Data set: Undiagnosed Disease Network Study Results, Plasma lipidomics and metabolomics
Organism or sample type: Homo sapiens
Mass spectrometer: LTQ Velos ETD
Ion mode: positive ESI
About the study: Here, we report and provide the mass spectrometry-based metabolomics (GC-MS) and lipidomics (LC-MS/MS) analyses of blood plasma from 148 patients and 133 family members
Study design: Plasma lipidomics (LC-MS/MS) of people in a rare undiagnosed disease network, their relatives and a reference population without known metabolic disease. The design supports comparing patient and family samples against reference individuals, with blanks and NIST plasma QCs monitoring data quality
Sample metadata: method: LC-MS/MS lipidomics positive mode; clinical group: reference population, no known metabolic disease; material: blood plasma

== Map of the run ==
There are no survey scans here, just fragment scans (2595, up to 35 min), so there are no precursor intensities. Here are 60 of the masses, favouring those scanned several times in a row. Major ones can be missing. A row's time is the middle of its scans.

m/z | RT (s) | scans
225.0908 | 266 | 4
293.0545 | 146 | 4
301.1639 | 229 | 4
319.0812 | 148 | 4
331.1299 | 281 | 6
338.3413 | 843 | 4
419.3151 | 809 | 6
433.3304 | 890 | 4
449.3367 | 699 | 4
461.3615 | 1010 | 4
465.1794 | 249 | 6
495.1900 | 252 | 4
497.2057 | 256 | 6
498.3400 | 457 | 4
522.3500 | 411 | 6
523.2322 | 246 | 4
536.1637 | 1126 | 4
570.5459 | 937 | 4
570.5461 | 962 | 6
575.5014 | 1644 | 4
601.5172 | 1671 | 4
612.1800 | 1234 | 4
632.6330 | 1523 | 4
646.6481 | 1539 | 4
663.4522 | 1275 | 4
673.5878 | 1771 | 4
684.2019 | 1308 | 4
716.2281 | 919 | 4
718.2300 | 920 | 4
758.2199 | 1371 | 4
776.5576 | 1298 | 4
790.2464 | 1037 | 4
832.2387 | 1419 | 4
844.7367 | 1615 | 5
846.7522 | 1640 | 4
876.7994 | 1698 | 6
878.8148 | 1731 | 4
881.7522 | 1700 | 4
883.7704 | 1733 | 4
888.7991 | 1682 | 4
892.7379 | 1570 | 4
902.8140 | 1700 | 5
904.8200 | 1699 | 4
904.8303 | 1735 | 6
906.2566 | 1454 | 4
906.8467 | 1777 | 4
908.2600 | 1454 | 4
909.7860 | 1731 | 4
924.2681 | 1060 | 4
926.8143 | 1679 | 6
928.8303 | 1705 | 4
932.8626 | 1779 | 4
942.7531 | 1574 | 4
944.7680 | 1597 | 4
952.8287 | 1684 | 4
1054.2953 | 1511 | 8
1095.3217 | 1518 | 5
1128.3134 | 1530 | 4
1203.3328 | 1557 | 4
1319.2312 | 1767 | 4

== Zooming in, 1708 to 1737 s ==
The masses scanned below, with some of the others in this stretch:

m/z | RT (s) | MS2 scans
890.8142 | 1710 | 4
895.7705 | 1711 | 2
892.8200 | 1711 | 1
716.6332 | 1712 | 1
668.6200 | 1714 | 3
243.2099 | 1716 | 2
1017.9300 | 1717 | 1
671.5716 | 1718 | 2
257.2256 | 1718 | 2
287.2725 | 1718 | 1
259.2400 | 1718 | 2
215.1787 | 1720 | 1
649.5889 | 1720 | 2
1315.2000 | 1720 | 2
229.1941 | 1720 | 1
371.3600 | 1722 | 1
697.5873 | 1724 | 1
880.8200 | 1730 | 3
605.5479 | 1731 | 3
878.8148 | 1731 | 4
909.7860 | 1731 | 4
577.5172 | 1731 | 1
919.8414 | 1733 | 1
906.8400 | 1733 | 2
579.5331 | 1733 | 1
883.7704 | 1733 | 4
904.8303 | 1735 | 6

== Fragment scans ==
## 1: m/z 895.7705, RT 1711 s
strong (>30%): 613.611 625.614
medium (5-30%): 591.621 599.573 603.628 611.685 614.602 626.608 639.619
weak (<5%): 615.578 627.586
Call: Ion C56H104NaO6+, likely [M+Na]+ of C56H104O6; structure open. Class: Glycerolipids. This scan alone may not settle the call.
Fragment ions:
m/z 613.611 C39H81O4+
m/z 625.614 C40H81O4+

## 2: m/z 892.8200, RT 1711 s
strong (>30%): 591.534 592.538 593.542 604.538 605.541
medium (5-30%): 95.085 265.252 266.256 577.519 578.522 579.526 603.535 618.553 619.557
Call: Tentative composition C56H108NO6+. What was isolated is the M+2 isotope of that ion.

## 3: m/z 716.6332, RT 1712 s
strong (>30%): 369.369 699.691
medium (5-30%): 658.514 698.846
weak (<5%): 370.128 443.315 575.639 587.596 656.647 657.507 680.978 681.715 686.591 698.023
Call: Tentative composition C49H82NO2+. This scan alone may not settle the call. Much of the strong signal is not assigned to this ion.

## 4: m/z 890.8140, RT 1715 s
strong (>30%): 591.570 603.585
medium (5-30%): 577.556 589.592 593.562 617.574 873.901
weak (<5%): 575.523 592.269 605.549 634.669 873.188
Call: Elutes with scan 1, and the two masses fit one molecule, C56H104O6, as [M+Na]+ there and [M+NH4]+ here. That would make the ion C56H108NO6+.
Fragment ions:
m/z 577.556 C38H73O3+
m/z 589.592 C40H77O2+
m/z 591.570 C39H75O3+
m/z 617.574 C40H75NO3+•

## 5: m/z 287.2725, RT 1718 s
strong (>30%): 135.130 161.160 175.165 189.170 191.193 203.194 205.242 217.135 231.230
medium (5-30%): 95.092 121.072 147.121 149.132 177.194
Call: Ion formula C21H35+; adduct and structure open. This scan alone may not settle the call. Much of the strong signal is not assigned to this ion.

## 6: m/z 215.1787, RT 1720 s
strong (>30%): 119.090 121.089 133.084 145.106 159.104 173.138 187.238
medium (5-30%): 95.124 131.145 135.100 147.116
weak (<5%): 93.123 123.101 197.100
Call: Tentative composition C16H23+. The call may need more than this one scan. Much of the strong signal is not assigned to this ion.

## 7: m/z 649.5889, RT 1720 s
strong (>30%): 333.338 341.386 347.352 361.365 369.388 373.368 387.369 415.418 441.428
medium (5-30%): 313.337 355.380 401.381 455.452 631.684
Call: Tentative composition C45H77O2+. This scan alone may not settle the call. Much of the strong signal is not assigned to this ion.

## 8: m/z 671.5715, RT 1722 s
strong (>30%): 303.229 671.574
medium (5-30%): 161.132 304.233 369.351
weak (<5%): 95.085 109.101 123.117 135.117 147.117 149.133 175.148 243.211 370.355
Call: A weak lead: CE 18:2, C45H76O2, [M+Na]+.
Fragment ions:
m/z 147.117 C11H15+
m/z 161.132 C12H17+
m/z 303.229 C18H32NaO2+
m/z 369.351 C27H45+
m/z 671.574 C45H76NaO2+ (precursor)

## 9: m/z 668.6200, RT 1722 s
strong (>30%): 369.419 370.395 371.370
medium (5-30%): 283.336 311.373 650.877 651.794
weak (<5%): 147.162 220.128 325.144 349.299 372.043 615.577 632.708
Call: Tentative composition C41H82NO5+. This scan alone may not settle the call.

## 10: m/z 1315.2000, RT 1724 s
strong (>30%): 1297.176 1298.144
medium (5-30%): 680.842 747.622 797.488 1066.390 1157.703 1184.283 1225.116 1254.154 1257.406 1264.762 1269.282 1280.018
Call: Ion formula C90H156NO4+; adduct and structure open. This ion alone may not settle the call.

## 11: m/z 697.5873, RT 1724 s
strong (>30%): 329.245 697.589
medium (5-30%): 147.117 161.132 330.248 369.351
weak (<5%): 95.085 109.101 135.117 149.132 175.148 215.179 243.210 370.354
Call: Ion C47H78NaO2+, likely [M+Na]+ of C47H78O2; structure open. Class: Steroids and steroid derivatives.
Fragment ions:
m/z 147.117 C11H15+
m/z 161.132 C12H17+
m/z 329.245 C20H34NaO2+
m/z 369.351 C27H45+
m/z 697.589 C47H78NaO2+ (precursor)

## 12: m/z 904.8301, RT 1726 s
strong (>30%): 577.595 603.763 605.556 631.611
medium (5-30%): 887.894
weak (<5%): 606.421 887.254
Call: Tentative composition C57H110NO6+.

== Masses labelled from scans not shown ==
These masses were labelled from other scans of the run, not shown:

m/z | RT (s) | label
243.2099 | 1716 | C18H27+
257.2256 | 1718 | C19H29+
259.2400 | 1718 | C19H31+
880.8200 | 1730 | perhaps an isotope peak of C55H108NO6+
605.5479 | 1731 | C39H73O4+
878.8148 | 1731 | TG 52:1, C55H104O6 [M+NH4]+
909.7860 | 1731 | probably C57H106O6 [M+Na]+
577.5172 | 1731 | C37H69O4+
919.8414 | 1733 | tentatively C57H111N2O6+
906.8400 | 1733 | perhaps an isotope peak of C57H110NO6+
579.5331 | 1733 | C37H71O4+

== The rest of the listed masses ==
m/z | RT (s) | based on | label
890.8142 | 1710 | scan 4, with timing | probably [M+NH4]+ of the molecule that gives 895.7705 (C56H104O6)
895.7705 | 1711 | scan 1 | probably C56H104O6 [M+Na]+
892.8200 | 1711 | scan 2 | perhaps an isotope peak of C56H108NO6+
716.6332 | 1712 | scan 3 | tentatively C49H82NO2+ (the spectrum may be mixed)
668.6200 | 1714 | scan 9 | tentatively C41H82NO5+
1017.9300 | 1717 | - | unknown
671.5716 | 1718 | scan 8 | tentatively CE 18:2, C45H76O2 [M+Na]+
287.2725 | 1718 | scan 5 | probably C21H35+ (the spectrum may be mixed)
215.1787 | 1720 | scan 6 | tentatively C16H23+ (the spectrum may be mixed)
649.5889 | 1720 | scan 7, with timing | probably [M+H]+ of the molecule that gives 671.5716 (tentatively CE 18:2)
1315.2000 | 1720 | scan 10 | probably C90H156NO4+
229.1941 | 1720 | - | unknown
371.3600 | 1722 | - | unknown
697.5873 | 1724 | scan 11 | probably C47H78O2 [M+Na]+
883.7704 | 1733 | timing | probably [M+Na]+ of the molecule that gives 878.8148 (TG 52:1)
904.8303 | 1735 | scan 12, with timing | probably [M+NH4]+ of the molecule that gives 909.7860 (C57H106O6)

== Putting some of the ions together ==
- At 1711 s, 2 masses probably come from one molecule, C56H104O6: 895.7705 [M+Na]+ and 890.8142 [M+NH4]+.
- At 1718 s, 2 masses probably come from one molecule, tentatively CE 18:2 (C45H76O2): 671.5716 [M+Na]+ and 649.5889 [M+H]+.
- At 1731 s, 2 masses probably come from one molecule, TG 52:1 (C55H104O6): 878.8148 [M+NH4]+ and 883.7704 [M+Na]+.
- At 1731 s, 2 masses probably come from one molecule, C57H106O6: 909.7860 [M+Na]+ and 904.8303 [M+NH4]+.